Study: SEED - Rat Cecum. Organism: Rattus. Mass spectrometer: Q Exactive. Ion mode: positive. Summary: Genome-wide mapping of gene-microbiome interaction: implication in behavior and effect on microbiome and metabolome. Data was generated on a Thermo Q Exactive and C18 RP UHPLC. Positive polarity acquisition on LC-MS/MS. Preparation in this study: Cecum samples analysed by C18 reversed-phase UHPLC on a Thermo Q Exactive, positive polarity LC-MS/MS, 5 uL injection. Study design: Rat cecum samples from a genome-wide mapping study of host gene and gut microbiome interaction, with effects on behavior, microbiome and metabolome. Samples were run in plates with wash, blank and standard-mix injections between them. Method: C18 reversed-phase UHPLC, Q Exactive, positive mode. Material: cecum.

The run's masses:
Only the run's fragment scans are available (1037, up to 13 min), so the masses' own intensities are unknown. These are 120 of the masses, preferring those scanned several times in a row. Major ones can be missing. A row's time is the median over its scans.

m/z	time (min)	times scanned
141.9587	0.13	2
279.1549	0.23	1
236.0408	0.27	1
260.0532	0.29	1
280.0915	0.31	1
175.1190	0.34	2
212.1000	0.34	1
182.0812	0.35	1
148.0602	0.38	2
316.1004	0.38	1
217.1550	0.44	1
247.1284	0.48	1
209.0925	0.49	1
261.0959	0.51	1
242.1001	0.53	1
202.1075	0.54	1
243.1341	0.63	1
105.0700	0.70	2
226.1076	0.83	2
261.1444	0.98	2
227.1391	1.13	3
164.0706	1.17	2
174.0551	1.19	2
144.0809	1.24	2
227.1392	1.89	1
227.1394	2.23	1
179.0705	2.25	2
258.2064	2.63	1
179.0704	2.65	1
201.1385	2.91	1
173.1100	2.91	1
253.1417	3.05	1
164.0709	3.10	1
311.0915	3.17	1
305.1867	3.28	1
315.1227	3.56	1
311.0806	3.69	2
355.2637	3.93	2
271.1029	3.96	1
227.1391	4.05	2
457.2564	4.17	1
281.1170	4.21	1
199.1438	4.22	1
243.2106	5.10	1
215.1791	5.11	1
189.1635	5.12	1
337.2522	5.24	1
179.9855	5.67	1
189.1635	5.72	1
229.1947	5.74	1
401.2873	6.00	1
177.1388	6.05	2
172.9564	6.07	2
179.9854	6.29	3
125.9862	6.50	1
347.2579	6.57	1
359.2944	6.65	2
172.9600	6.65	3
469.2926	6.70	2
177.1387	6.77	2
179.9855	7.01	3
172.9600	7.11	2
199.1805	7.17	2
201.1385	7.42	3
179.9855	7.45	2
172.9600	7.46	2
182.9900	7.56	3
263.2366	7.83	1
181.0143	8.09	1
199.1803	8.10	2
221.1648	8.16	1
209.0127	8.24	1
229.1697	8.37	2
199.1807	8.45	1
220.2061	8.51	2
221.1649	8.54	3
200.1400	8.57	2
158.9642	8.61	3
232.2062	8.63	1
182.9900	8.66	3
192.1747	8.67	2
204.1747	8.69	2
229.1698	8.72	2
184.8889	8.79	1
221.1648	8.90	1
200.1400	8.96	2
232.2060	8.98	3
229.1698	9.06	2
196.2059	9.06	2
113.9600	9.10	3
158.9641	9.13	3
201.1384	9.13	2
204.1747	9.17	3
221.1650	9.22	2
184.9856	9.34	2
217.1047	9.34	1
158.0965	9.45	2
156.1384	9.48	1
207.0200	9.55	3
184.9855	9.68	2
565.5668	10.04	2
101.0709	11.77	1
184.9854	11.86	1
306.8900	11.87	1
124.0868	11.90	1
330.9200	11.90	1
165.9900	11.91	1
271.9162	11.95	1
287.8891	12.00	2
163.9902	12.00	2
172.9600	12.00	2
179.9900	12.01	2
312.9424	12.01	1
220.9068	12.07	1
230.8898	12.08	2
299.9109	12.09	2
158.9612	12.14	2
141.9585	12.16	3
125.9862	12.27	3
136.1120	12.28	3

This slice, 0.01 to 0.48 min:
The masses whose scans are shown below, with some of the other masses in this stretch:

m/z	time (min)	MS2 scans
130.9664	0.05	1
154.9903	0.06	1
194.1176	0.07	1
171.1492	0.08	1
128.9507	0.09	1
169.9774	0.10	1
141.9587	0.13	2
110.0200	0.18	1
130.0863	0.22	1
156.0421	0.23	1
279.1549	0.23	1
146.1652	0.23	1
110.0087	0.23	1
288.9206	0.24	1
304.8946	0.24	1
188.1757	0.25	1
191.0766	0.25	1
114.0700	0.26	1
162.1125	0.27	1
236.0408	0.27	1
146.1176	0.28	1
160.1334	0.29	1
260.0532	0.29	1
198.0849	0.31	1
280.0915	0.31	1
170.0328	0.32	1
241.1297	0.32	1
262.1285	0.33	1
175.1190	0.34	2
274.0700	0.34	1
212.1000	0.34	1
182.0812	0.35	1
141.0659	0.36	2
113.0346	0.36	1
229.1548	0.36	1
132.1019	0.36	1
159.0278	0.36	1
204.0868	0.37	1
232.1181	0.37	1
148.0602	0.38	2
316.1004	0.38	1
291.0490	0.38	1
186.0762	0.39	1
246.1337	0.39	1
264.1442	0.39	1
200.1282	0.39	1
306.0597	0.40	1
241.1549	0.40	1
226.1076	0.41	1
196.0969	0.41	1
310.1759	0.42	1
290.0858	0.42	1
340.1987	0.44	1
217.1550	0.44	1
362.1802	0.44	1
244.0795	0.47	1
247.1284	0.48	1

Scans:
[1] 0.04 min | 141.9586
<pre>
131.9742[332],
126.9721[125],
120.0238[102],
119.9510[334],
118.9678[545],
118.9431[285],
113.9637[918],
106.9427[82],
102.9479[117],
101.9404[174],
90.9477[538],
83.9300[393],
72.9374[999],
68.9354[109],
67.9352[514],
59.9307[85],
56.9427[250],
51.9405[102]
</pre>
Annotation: Reads as inorganic or metal-containing ion. (p = 0.80)

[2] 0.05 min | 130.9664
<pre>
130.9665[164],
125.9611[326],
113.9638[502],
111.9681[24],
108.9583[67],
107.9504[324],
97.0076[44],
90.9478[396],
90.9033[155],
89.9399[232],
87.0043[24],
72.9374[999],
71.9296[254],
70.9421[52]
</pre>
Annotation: Reads as inorganic or metal-containing ion. (p = 0.80)

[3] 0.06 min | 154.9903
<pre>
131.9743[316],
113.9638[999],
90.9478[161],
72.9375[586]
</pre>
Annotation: Reads as inorganic or metal-containing ion. (p = 0.80)

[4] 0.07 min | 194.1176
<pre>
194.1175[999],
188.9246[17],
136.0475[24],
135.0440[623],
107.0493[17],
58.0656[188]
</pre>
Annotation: [M]+ of C11H16NO2; best candidate, uncertain: (4-carboxyphenyl)methyl-trimethylazanium, C[N+](C)(C)Cc1ccc(C(=O)O)cc1. (p = 0.58).
Peak assignments:
- 58.0656 = C3H8N+
- 135.0440 = C8H7O2+
- 194.1175 = precursor
Chance of each structure for C11H16NO2 [M]+:
- (4-carboxyphenyl)methyl-trimethylazanium, C[N+](C)(C)Cc1ccc(C(=O)O)cc1 0.58
- (3-carboxyphenyl)methyl-trimethylazanium, C[N+](C)(C)Cc1cccc(C(=O)O)c1 0.06
- something else 0.36

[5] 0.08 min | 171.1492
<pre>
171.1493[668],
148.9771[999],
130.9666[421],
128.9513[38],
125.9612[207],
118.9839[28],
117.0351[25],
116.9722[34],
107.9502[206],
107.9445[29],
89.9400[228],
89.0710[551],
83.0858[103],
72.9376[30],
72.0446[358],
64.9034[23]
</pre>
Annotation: Best ion formula, uncertain: C9H19N2O+. Some main peaks are unassigned, so the spectrum may be mixed.

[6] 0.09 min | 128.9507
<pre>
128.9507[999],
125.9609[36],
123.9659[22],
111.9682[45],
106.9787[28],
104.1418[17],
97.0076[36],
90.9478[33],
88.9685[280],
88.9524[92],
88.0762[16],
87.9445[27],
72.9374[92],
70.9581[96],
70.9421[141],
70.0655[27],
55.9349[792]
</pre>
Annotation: Reads as inorganic or metal-containing ion. (p = 0.80)

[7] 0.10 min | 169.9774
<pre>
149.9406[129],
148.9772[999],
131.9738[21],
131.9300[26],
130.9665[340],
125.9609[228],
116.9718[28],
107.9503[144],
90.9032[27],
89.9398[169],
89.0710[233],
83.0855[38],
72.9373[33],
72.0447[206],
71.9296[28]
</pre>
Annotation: Reads as inorganic or metal-containing ion. (p = 0.80)

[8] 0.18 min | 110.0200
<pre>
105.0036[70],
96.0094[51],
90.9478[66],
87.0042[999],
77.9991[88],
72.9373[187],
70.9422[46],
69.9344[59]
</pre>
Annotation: Reads as inorganic or metal-containing ion. This scan alone may not settle the call. (p = 0.90)

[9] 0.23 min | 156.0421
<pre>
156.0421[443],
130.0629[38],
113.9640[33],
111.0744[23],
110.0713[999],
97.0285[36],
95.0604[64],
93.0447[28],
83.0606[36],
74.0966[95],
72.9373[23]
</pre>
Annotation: Reads as inorganic or metal-containing ion. This scan alone may not settle the call. (p = 0.78)

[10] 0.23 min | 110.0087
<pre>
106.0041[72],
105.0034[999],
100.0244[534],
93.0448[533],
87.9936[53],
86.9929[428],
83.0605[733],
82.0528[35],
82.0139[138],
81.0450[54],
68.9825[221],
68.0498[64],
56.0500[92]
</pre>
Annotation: Likely magnesium adduct ion: MgC3H4NO2+. (p = 0.80)

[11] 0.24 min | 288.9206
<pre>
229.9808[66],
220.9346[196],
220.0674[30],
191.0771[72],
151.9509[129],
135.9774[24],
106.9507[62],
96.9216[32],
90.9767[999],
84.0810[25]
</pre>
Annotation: Reads as inorganic or metal-containing ion. (p = 0.80)

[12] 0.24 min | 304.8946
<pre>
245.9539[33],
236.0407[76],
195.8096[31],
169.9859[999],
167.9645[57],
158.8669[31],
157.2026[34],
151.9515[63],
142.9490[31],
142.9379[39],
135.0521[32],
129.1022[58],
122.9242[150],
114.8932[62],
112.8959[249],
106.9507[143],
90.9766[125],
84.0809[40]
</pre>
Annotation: Reads as inorganic or metal-containing ion. (p = 0.80)

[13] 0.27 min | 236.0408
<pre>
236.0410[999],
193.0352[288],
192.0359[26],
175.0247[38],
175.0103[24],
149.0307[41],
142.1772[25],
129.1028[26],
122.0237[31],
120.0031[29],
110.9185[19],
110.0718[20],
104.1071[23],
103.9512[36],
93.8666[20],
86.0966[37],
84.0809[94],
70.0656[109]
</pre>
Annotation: Best ion formula, uncertain: C6H12KN3NaO3+. Another ion of the same compound would help confirm this. (p = 0.77).
Peak assignments:
- 70.0656 = C4H8N+
- 84.0809 = C5H10N+
- 86.0966 = C5H12N+
- 110.0718 = C5H8N3+
- 122.0237 = C6H4NO2+
- 175.0247 = C5H9KN2NaO+
- 193.0352 = C5H11KN2NaO2+
- 236.0410 = precursor

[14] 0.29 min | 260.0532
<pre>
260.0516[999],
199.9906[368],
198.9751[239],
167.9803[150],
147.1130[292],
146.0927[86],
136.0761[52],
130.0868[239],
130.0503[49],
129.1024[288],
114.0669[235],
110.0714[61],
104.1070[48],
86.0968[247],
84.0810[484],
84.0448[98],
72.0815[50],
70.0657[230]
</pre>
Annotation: Best ion formula, uncertain: C11H11NNaO5+. Another ion of the same compound would help confirm this.

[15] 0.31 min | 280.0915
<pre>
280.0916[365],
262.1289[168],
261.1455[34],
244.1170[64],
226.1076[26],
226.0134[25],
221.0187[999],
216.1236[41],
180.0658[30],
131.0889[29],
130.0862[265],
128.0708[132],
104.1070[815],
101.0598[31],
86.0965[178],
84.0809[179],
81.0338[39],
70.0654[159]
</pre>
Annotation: Likely Glycero-3-phosphocholine, C[N+](C)(C)CCOP(=O)([O-])OCC(O)CO (C8H20NO6P, [M+Na]+). (p = 0.83). Likely class: Glycerophospholipids.
Peak assignments:
- 70.0654 = C4H8N+
- 84.0809 = C5H10N+
- 86.0965 = C5H12N+
- 104.1070 = C5H14NO+ choline
- 128.0708 = C6H10NO2+
- 130.0862 = C6H12NO2+
- 221.0187 = C5H11NaO6P+ from *CCOP(=O)([O-])OCC(O)CO
- 280.0916 = precursor
Chance of each structure for C8H20NO6P [M+Na]+:
- Glycero-3-phosphocholine, C[N+](C)(C)CCOP(=O)([O-])OCC(O)CO 0.83
- something else 0.17

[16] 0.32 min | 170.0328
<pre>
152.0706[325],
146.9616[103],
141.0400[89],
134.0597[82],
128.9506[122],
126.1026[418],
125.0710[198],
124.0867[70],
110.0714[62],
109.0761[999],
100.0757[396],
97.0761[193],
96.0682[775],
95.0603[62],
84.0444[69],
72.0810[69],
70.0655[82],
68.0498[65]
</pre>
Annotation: Best ion formula, uncertain: C4H9KN3O2+. Another ion of the same compound would help confirm this. Some main peaks are unassigned, so the spectrum may be mixed.

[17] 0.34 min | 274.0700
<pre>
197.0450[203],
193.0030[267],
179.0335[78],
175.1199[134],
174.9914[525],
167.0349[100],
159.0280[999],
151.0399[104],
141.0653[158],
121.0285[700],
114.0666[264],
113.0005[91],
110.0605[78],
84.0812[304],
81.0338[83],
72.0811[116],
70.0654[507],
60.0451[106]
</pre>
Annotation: Fragments with one fitting formula: 141.0653 C6H9N2O2+, 110.0605 C6H8NO+, 84.0812 C5H10N+, 81.0338 C5H5O+, 72.0811 C4H10N+, 70.0654 C4H8N+, 60.0451 C2H6NO+.

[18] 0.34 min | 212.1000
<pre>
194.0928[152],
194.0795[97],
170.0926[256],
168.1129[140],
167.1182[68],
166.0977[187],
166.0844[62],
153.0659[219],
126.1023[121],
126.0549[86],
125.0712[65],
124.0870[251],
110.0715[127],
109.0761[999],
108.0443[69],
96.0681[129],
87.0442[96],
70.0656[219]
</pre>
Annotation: Fragments with one fitting formula: 170.0926 C7H12N3O2+, 167.1182 C9H15N2O+, 126.1023 C6H12N3+, 87.0442 C4H7O2+, 70.0656 C4H8N+.

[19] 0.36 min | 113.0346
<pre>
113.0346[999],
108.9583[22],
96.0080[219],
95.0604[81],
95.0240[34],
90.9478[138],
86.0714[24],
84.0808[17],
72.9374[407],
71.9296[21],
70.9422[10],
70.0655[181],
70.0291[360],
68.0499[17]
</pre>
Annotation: Likely Uracil, O=c1cc[nH]c(=O)[nH]1 (C4H4N2O2, [M+H]+).

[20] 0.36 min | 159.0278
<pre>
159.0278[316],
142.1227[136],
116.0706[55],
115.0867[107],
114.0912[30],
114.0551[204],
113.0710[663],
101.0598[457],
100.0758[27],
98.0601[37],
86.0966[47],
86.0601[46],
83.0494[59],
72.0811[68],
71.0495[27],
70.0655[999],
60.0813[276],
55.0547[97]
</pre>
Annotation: Composition C5H4N4NaO+; not identified further. May be an in-source fragment. Some main peaks are unassigned, so the spectrum may be mixed.

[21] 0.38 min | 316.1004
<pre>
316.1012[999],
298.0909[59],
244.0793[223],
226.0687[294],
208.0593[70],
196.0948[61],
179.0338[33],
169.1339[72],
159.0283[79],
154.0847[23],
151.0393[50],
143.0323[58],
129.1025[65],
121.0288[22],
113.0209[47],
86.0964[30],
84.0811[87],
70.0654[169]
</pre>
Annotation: [M+Na]+ of C11H19NO8; best candidate, uncertain: N-Acetylmuramic Acid, CC(=O)NC1C(O)OC(CO)C(O)C1OC(C)C(=O)O. (p = 0.66). Likely class: Organooxygen compounds.
Peak assignments:
- 70.0654 = C4H8N+
- 84.0811 = C5H10N+
- 86.0964 = C5H12N+
- 113.0209 = C3H6NaO3+
- 121.0288 = C7H5O2+
- 143.0323 = C4H8NaO4+
- 151.0393 = C8H7O3+
- 154.0847 = C6H13NNaO2+
- 159.0283 = C6H7O5+
- 179.0338 = C9H7O4+
- 196.0948 = C8H15NNaO3+
- 226.0687 = C8H13NNaO5+
- 244.0793 = C8H15NNaO6+
- 298.0909 = C11H17NNaO7+
- 316.1012 = precursor
Chance of each structure for C11H19NO8 [M+Na]+:
- N-Acetylmuramic Acid, CC(=O)NC1C(O)OC(CO)C(O)C1OC(C)C(=O)O 0.74
- something else 0.26

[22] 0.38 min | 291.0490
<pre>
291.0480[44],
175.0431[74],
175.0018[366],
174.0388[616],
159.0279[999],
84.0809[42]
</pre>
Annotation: Formula candidates: C8H12N4O6P+, score 0.28.

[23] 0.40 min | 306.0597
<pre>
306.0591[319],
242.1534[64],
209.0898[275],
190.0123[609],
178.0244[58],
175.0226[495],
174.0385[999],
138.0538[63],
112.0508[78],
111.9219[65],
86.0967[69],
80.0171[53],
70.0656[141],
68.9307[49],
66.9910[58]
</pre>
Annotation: Formula candidates: C8H13N5O6P+, score 0.45. Fragments with one fitting formula: 112.0508 C4H6N3O+, 86.0967 C5H12N+, 70.0656 C4H8N+.

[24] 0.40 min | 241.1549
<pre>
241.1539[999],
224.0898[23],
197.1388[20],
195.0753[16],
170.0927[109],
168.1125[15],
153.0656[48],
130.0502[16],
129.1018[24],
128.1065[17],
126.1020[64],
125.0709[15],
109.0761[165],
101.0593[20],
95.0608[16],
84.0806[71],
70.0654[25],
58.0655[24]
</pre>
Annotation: Best ion formula, uncertain: C12H21N2O3+. This scan alone may not settle the call. (p = 0.77).
Peak assignments:
- 58.0655 = C3H8N+
- 70.0654 = C4H8N+
- 84.0806 = C5H10N+
- 95.0608 = C5H7N2+
- 101.0593 = C5H9O2+
- 109.0761 = C6H9N2+
- 125.0709 = C6H9N2O+
- 129.1018 = C6H13N2O+
- 130.0502 = C5H8NO3+
- 153.0656 = C7H9N2O2+
- 241.1539 = precursor

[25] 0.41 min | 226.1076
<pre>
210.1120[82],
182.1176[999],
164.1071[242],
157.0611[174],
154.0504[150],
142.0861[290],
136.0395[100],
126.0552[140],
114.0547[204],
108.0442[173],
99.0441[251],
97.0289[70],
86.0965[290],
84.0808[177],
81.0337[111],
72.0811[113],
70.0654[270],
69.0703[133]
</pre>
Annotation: Best ion formula, uncertain: C11H16NO4+. This scan alone may not settle the call. (p = 0.90).
Peak assignments:
- 69.0703 = C5H9+
- 70.0654 = C4H8N+
- 72.0811 = C4H10N+
- 81.0337 = C5H5O+
- 84.0808 = C5H10N+
- 86.0965 = C5H12N+
- 97.0289 = C5H5O2+
- 99.0441 = C5H7O2+
- 108.0442 = C6H6NO+
- 114.0547 = C5H8NO2+
- 126.0552 = C6H8NO2+
- 136.0395 = C7H6NO2+
- 142.0861 = C7H12NO2+
- 154.0504 = C7H8NO3+
- 164.1071 = C10H14NO+
- 182.1176 = C10H16NO2+
Chance of each structure for C11H15NO4 [M+H]+:
- 5-(3-hydroxy-2-methyl-4-oxo-1-pyridinyl)pentanoic acid, Cc1c(O)c(=O)ccn1CCCCC(=O)O 0.22
- something else 0.78

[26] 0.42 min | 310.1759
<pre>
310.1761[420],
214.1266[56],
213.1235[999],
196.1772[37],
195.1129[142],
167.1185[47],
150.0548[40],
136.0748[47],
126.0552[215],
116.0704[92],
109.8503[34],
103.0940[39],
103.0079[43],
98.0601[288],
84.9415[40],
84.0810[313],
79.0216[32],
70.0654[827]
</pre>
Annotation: Likely Pro-Pro-Pro, O=C(O)C1CCCN1C(=O)C1CCCN1C(=O)C1CCCN1 or a close isomer (C15H23N3O4, [M+H]+). (p = 0.77). Likely class: Polypeptides.
Peak assignments:
- 70.0654 = C4H8N+
- 84.0810 = C5H10N+
- 98.0601 = C5H8NO+
- 116.0704 = C5H10NO2+
- 126.0552 = C6H8NO2+
- 136.0748 = C8H10NO+
- 150.0548 = C8H8NO2+
- 167.1185 = C9H15N2O+
- 195.1129 = C10H15N2O2+
- 213.1235 = C10H17N2O3+
- 310.1761 = precursor

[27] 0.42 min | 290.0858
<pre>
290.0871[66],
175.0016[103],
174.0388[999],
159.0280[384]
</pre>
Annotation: [M+Na]+ of C10H13N5O4; a weak lead is 2'-Deoxyguanosine, N=c1nc(O)c2ncn(C3CC(O)C(CO)O3)c2[nH]1 or something close to it. (p = 0.62).
Peak assignments:
- 159.0280 = C5H4N4NaO+
- 174.0388 = C5H5N5NaO+
- 290.0871 = precursor
Chance of each structure for C10H13N5O4 [M+Na]+:
- 2'-Deoxyguanosine, N=c1nc(O)c2ncn(C3CC(O)C(CO)O3)c2[nH]1 0.38
- Nc1nc(=O)c2ncn(C3OC(CO)CC3O)c2[nH]1 0.05
- Nn1cnc2c(ncn2C2CC(O)C(CO)O2)c1=O 0.05
- something else 0.52

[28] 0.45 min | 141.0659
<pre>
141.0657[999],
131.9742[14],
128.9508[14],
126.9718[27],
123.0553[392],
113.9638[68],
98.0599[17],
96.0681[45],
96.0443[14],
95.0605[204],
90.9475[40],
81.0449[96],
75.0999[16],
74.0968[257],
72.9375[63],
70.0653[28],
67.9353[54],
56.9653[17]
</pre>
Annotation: Ion C6H9N2O2+, likely [M+H]+ of C6H8N2O2; structure open. (p = 0.76).
Peak assignments:
- 70.0653 = C4H8N+
- 81.0449 = C4H5N2+
- 95.0605 = C5H7N2+
- 98.0599 = C5H8NO+
- 123.0553 = C6H7N2O+
- 141.0657 = precursor
Chance of each structure for C6H8N2O2 [M+H]+:
- imidazole propionate, O=C(O)CCc1c[nH]cn1 0.33
- something else 0.67

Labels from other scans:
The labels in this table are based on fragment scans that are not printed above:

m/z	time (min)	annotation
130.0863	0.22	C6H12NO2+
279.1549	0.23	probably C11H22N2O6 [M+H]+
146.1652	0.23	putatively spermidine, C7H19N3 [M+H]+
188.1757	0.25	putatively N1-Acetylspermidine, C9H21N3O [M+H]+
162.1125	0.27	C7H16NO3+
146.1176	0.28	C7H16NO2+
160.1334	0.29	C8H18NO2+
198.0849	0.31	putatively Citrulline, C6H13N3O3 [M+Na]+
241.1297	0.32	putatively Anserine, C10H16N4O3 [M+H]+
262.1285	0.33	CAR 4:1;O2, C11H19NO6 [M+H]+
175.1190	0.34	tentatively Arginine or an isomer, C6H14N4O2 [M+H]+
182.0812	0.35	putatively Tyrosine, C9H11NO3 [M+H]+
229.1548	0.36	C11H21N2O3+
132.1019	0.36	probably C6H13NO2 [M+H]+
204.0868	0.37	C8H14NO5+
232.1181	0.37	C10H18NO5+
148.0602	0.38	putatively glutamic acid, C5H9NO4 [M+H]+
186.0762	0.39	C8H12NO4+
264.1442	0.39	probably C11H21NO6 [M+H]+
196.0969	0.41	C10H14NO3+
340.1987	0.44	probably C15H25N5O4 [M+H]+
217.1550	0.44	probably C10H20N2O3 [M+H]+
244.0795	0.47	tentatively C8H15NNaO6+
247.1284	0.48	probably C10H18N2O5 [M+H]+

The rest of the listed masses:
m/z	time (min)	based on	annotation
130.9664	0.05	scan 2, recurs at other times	probably an inorganic or metal-containing ion (perhaps background, or a peak's tail)
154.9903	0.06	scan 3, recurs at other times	probably an inorganic or metal-containing ion (perhaps background, or a peak's tail)
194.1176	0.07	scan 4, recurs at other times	tentatively (4-carboxyphenyl)methyl-trimethylazanium, C11H16NO2 [M]+, usually a lab contaminant (perhaps background, or a peak's tail)
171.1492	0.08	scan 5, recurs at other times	tentatively C9H19N2O+ (the spectrum may be mixed) (perhaps background, or a peak's tail)
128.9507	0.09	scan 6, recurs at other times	probably an inorganic or metal-containing ion (perhaps background, or a peak's tail)
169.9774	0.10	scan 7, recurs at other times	probably an inorganic or metal-containing ion (perhaps background, or a peak's tail)
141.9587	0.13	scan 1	probably an inorganic or metal-containing ion
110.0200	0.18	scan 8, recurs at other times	probably an inorganic or metal-containing ion (perhaps background, or a peak's tail)
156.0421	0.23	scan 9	probably an inorganic or metal-containing ion
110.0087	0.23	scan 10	probably a magnesium adduct ion
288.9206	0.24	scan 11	probably an inorganic or metal-containing ion
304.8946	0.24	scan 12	probably an inorganic or metal-containing ion
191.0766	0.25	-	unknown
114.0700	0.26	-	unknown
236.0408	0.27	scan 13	tentatively C6H12KN3NaO3+
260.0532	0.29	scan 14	tentatively C11H11NNaO5+
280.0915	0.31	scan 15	likely Glycero-3-phosphocholine, C8H20NO6P [M+Na]+
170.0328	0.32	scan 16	tentatively C4H9KN3O2+ (the spectrum may be mixed)
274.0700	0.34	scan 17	unknown
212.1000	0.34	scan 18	unknown
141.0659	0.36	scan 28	probably C6H8N2O2 [M+H]+
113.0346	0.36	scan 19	likely Uracil, C4H4N2O2 [M+H]+
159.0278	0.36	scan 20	probably C5H4N4NaO+ (the spectrum may be mixed)
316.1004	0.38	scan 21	tentatively N-Acetylmuramic Acid, C11H19NO8 [M+Na]+
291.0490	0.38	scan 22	unknown
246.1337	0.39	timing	probably [M+H-H2O]+ of the molecule that gives 264.1442 (C11H21NO6)
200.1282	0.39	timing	probably [M+H-NH3]+ of the molecule that gives 217.1550 (C10H20N2O3)
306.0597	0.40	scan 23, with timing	probably [M+K]+ of the molecule that gives 290.0858 (tentatively 2'-Deoxyguanosine or an isomer)
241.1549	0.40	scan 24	tentatively C12H21N2O3+
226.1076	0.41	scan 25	tentatively C11H16NO4+
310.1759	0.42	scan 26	likely Pro-Pro-Pro or an isomer, C15H23N3O4 [M+H]+
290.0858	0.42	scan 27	tentatively 2'-Deoxyguanosine or an isomer, C10H13N5O4 [M+Na]+
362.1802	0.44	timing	probably [M+Na]+ of the molecule that gives 340.1987 (C15H25N5O4)

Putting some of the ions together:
- At 0.39 min, 2 masses probably come from one molecule, C11H21NO6: 264.1442 [M+H]+ and 246.1337 [M+H-H2O]+.
- At 0.42 min, 2 masses probably come from one molecule, tentatively 2'-Deoxyguanosine or an isomer (C10H13N5O4): 290.0858 [M+Na]+ and 306.0597 [M+K]+.
- At 0.44 min, 2 masses probably come from one molecule, C15H25N5O4: 340.1987 [M+H]+ and 362.1802 [M+Na]+.
- At 0.44 min, 2 masses probably come from one molecule, C10H20N2O3: 217.1550 [M+H]+ and 200.1282 [M+H-NH3]+.